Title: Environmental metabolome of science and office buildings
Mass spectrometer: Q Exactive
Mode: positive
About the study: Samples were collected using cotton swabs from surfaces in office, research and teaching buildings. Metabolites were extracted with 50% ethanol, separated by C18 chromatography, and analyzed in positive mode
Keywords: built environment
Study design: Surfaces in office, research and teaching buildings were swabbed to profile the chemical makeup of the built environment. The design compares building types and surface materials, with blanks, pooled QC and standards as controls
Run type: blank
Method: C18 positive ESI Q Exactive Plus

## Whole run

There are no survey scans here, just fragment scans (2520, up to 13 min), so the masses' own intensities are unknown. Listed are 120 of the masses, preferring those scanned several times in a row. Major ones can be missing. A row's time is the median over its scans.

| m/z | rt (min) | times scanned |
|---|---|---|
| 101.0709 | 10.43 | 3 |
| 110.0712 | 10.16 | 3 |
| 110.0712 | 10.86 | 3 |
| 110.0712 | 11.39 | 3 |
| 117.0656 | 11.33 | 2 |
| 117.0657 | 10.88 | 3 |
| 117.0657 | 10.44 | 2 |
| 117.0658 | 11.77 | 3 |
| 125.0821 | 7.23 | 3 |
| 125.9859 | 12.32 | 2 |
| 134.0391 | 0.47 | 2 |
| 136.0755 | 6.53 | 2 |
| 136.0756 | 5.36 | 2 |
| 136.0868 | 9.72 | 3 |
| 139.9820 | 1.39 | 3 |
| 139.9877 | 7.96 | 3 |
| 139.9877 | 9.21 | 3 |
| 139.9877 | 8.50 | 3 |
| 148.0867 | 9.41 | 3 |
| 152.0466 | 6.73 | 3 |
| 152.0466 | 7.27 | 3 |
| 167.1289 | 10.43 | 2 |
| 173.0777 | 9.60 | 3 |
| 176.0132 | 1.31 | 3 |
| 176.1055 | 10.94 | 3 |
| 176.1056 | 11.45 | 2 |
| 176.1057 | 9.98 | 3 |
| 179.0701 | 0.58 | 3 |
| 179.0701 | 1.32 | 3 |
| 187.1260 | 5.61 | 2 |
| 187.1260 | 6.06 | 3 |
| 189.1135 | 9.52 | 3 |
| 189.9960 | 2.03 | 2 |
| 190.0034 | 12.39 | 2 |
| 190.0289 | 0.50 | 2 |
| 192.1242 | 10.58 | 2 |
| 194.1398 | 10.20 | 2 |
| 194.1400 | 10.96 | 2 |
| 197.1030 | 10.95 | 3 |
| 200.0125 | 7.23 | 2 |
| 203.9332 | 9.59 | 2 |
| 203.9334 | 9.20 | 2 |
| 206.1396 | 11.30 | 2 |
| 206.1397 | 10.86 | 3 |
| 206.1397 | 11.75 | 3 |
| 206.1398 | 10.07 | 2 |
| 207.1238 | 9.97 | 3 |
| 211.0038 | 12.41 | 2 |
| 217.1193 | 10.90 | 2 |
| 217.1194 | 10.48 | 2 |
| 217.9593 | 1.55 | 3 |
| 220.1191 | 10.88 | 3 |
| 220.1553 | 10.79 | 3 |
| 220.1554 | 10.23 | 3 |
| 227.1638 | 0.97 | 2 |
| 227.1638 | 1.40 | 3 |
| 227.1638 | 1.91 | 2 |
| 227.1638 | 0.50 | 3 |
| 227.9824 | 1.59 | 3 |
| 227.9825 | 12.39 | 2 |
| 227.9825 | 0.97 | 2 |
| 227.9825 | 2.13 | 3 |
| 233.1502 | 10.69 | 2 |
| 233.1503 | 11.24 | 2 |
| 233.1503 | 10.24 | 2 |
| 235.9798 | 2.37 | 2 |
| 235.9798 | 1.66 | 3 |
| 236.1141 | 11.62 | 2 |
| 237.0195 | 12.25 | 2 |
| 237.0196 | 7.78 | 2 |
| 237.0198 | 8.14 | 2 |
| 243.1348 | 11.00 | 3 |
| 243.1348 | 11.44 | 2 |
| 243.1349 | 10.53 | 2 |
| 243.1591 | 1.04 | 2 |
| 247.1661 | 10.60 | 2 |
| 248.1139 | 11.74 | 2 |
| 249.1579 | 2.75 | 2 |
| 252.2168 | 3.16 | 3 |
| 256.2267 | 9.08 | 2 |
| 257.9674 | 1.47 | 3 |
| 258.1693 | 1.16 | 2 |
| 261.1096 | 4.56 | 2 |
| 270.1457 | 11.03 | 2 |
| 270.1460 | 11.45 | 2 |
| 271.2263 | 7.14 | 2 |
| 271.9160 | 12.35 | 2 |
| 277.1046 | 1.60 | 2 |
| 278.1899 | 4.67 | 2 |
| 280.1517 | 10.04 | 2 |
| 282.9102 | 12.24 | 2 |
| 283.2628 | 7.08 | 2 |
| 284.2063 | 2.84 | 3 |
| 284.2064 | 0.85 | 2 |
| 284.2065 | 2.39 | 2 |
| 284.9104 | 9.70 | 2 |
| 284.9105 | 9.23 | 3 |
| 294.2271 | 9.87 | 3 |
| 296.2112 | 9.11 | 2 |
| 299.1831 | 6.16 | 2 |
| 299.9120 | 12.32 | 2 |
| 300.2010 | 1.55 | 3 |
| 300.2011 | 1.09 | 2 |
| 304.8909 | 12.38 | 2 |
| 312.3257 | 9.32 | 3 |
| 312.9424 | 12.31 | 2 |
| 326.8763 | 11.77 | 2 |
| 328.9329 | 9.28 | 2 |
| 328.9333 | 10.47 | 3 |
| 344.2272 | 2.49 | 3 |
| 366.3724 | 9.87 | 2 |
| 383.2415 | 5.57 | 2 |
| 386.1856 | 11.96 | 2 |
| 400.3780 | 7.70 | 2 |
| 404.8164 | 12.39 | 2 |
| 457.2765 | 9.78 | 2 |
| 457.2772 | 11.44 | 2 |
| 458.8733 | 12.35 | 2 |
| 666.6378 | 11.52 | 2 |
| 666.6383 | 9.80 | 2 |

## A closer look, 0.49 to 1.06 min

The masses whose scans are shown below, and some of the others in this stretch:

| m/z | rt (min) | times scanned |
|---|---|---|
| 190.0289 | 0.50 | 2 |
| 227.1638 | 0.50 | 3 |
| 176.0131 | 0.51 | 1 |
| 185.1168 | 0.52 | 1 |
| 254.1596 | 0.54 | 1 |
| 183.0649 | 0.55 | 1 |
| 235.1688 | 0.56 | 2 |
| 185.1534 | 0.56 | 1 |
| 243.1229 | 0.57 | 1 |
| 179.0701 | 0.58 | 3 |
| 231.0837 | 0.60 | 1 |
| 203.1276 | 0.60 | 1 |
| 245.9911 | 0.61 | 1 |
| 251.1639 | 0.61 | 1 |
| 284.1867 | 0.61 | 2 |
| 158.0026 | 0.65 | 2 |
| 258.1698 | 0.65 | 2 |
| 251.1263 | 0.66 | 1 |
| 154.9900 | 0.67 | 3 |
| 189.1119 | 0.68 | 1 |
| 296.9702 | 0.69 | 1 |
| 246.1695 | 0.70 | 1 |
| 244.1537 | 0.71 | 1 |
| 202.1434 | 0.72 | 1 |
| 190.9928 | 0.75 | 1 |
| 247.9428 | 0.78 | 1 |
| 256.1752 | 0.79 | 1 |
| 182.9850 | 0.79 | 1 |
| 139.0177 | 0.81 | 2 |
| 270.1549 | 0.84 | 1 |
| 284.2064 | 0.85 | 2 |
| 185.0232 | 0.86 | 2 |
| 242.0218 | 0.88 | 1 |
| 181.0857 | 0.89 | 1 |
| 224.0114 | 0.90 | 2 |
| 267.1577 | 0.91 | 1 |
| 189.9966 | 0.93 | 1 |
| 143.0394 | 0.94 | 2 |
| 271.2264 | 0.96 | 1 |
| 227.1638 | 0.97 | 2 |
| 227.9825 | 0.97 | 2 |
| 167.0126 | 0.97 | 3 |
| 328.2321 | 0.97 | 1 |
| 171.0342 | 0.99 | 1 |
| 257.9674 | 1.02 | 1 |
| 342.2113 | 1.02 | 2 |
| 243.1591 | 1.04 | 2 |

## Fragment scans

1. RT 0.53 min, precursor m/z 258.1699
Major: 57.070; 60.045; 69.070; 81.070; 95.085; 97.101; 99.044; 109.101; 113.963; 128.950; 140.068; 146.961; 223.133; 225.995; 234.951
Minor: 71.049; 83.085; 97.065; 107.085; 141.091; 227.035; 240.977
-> Ion C13H24NO4+, likely [M+H]+ of C13H23NO4; structure open. This scan alone may not settle the call. Confidence 0.77.
Peaks:
  57.070 = C4H9+
  60.045 = C2H6NO+
  69.070 = C5H9+
  71.049 = C4H7O+
  81.070 = C6H9+
  83.085 = C6H11+
  95.085 = C7H11+
  97.065 = C6H9O+
  97.101 = C7H13+
  99.044 = C5H7O2+
  107.085 = C8H11+
  109.101 = C8H13+
  141.091 = C8H13O2+
  223.133 = C13H19O3+ (H2O + NH3 lost)

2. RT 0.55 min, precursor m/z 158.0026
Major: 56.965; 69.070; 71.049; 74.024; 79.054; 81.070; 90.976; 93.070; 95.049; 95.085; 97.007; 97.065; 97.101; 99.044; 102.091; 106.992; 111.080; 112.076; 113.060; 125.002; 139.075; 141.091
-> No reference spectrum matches. No confident formula.

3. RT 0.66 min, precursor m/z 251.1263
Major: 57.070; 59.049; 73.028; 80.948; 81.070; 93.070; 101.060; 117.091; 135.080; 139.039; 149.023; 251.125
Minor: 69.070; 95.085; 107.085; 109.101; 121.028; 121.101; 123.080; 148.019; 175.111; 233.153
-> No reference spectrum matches. No confident formula. Small ions: 139.039 C7H7O3+, 135.080 C9H11O+, 123.080 C8H11O+, 121.101 C9H13+, 117.091 C6H13O2+, 109.101 C8H13+, 107.085 C8H11+, 101.060 C5H9O2+, 95.085 C7H11+, 93.070 C7H9+, 81.070 C6H9+, 73.028 C3H5O2+, 69.070 C5H9+, 59.049 C3H7O+, 57.070 C4H9+.

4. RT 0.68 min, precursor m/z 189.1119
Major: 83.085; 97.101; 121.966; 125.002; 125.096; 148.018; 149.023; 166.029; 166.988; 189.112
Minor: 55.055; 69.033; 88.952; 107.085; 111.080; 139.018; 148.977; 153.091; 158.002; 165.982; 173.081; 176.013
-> Ion C9H17O4+, likely [M+H]+ of C9H16O4; structure open. Some main peaks are unassigned, so the spectrum may be mixed.

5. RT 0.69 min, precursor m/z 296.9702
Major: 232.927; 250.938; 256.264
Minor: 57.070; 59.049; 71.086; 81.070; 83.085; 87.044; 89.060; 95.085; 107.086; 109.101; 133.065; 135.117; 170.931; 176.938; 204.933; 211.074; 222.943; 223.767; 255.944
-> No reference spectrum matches. No confident formula. Small ions: 95.085 C7H11+, 89.060 C4H9O2+, 87.044 C4H7O2+, 83.085 C6H11+, 81.070 C6H9+, 71.086 C5H11+, 59.049 C3H7O+, 57.070 C4H9+.

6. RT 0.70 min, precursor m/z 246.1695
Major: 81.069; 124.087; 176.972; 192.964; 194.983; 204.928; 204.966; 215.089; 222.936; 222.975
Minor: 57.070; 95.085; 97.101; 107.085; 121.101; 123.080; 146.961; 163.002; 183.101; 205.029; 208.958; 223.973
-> Tentative composition C12H24NO4+. Some main peaks are unassigned, so the spectrum may be mixed.

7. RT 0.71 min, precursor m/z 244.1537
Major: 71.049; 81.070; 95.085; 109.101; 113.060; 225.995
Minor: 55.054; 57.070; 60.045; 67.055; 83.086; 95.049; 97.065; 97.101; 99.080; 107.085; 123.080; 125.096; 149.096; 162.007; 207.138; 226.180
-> Tentative composition C12H22NO4+. Another ion of the same compound would help confirm this. Confidence 0.53.
Peaks:
  55.054 = C4H7+
  57.070 = C4H9+
  60.045 = C2H6NO+
  67.055 = C5H7+
  71.049 = C4H7O+
  81.070 = C6H9+
  83.086 = C6H11+
  95.049 = C6H7O+
  95.085 = C7H11+
  97.065 = C6H9O+
  97.101 = C7H13+
  99.080 = C6H11O+
  107.085 = C8H11+
  109.101 = C8H13+
  113.060 = C6H9O2+
  123.080 = C8H11O+
  125.096 = C8H13O+
  149.096 = C10H13O+

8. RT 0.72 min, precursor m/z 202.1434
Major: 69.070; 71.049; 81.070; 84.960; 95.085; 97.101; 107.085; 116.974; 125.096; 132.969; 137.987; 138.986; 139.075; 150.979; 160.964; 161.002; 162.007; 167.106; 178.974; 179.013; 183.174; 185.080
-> Tentative composition C10H20NO3+. Confidence 0.86.
Peaks:
  69.070 = C5H9+
  71.049 = C4H7O+
  81.070 = C6H9+
  95.085 = C7H11+
  97.101 = C7H13+
  107.085 = C8H11+
  125.096 = C8H13O+ (C2H7NO2 lost)
  139.075 = C8H11O2+
  167.106 = C10H15O2+ (H2O + NH3 lost)

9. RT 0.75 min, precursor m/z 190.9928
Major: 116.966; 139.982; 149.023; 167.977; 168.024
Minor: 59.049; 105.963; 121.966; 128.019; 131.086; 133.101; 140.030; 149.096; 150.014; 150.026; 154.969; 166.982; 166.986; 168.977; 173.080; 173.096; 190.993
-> Reads as inorganic or metal-containing ion. Confidence 0.80.

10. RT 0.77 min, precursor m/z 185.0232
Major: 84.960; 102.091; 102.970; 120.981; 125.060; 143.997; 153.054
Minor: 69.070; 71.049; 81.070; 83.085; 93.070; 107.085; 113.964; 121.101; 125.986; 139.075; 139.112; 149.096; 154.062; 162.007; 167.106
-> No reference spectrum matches. No confident formula.

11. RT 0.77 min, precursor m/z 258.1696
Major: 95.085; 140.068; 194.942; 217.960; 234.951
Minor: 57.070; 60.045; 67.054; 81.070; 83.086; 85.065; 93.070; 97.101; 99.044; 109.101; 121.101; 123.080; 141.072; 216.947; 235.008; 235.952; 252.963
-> Tentative composition C13H24NO4+. Another ion of the same compound would help confirm this. Some main peaks are unassigned, so the spectrum may be mixed.

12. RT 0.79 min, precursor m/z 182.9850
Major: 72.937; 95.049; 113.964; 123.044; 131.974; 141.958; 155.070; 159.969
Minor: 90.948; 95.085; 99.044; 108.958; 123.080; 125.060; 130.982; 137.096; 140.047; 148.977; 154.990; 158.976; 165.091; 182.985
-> Reads as iron adduct ion (FeC5H7N2O2+). Confidence 0.88.

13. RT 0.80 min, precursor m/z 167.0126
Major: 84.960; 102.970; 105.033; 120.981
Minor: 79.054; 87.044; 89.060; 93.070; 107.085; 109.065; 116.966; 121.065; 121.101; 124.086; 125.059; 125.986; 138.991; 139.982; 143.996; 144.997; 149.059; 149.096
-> Reads as inorganic or metal-containing ion. This scan alone may not settle the call. Confidence 0.78.

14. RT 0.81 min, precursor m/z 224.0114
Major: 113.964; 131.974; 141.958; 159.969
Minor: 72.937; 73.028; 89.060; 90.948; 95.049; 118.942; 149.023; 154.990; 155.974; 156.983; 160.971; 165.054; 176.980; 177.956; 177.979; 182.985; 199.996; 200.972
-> Reads as inorganic or metal-containing ion. Confidence 0.80.

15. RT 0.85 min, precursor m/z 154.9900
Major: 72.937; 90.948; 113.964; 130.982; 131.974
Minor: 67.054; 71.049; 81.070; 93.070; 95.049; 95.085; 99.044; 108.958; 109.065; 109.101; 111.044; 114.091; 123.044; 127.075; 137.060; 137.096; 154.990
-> Reads as iron adduct ion (FeC4H7N2O+). Confidence 0.94.

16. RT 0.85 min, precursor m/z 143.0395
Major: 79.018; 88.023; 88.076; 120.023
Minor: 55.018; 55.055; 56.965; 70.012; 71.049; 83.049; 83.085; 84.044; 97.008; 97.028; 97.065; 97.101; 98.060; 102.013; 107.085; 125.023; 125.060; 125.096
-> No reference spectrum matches. No confident formula. Small ions: 98.060 C5H8NO+, 97.065 C6H9O+, 71.049 C4H7O+.

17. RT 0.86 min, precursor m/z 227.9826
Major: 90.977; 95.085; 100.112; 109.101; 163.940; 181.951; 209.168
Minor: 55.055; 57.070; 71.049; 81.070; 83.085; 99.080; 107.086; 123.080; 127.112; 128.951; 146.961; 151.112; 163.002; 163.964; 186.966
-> Reads as iron adduct ion (FeC6H8N2O4+). Confidence 0.81.

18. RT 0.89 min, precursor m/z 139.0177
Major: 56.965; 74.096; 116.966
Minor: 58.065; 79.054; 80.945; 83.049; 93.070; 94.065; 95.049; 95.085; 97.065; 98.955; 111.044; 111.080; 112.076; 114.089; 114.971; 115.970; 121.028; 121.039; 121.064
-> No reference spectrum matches. No confident formula.

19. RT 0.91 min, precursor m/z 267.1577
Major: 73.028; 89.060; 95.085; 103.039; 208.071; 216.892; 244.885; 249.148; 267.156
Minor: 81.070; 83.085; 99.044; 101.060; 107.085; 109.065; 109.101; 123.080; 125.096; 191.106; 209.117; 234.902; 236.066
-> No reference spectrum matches. No confident formula. Losses from the precursor: H2O to 249.148. Small ions: 125.096 C8H13O+, 123.080 C8H11O+, 109.101 C8H13+, 109.065 C7H9O+, 107.085 C8H11+, 103.039 C4H7O3+, 101.060 C5H9O2+, 99.044 C5H7O2+, 95.085 C7H11+, 89.060 C4H9O2+, 83.085 C6H11+, 81.070 C6H9+, 73.028 C3H5O2+. Possible markers: 89.060 (polyethylene glycol unit).

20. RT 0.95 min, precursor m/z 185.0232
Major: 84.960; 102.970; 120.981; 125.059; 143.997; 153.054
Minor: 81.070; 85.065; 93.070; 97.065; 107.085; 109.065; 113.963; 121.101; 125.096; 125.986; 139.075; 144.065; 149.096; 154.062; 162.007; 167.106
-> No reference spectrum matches. No confident formula.

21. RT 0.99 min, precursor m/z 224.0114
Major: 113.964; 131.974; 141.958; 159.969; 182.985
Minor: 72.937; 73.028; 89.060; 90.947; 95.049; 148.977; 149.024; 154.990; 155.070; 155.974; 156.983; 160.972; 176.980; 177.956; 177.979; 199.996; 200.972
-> Reads as inorganic or metal-containing ion. Confidence 0.80.

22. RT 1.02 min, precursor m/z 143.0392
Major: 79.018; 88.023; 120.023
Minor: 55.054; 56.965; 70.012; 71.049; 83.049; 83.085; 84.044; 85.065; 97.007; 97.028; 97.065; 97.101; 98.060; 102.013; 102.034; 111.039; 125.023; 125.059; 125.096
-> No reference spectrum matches. No confident formula. Small ions: 97.065 C6H9O+.

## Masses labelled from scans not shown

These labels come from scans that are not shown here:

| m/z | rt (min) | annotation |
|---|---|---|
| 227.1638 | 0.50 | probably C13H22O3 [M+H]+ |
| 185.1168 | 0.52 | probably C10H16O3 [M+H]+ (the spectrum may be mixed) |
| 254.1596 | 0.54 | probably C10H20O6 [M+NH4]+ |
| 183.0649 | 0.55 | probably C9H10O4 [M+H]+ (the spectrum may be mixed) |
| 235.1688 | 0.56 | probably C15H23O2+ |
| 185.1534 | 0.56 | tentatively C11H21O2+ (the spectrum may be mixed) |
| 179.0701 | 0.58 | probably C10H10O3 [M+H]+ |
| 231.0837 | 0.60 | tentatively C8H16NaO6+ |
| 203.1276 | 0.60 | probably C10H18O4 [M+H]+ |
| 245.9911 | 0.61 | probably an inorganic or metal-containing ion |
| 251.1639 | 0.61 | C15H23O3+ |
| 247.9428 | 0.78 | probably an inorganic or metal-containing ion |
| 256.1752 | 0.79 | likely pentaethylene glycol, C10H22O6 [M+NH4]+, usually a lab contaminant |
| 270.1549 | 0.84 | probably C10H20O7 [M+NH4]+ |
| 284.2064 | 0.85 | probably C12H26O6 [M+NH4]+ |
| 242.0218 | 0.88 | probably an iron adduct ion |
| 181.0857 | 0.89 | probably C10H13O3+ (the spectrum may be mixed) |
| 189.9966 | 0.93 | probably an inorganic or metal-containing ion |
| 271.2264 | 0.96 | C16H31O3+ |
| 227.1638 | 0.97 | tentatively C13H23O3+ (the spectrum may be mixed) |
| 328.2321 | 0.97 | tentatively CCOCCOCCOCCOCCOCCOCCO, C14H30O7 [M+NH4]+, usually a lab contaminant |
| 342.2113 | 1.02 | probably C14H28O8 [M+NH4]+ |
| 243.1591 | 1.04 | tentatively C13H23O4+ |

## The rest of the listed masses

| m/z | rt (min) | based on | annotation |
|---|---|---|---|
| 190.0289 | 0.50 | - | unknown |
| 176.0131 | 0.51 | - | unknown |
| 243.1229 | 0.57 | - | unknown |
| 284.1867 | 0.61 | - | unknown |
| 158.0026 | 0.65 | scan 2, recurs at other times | unknown (perhaps background, or a peak's tail) |
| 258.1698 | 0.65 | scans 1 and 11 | probably C13H23NO4 [M+H]+ |
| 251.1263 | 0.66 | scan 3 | unknown |
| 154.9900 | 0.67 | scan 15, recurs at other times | probably an iron adduct ion (perhaps background, or a peak's tail) |
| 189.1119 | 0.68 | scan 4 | probably C9H16O4 [M+H]+ (the spectrum may be mixed) |
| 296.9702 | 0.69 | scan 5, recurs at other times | unknown (perhaps background, or a peak's tail) |
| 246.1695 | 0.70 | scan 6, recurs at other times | tentatively C12H24NO4+ (the spectrum may be mixed) (perhaps background, or a peak's tail) |
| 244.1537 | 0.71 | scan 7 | tentatively C12H22NO4+ |
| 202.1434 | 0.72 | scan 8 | tentatively C10H20NO3+ |
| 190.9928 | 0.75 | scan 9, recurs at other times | probably an inorganic or metal-containing ion (perhaps background, or a peak's tail) |
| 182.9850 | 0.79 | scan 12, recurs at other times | probably an iron adduct ion (perhaps background, or a peak's tail) |
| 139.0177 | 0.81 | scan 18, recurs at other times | unknown (perhaps background, or a peak's tail) |
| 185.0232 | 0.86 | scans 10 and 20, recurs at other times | unknown (perhaps background, or a peak's tail) |
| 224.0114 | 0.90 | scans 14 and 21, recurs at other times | probably an inorganic or metal-containing ion (perhaps background, or a peak's tail) |
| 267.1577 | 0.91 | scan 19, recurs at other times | unknown (perhaps background, or a peak's tail) |
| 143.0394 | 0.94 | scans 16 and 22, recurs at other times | unknown (perhaps background, or a peak's tail) |
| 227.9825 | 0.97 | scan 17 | probably an iron adduct ion |
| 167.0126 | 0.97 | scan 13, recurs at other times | probably an inorganic or metal-containing ion (perhaps background, or a peak's tail) |
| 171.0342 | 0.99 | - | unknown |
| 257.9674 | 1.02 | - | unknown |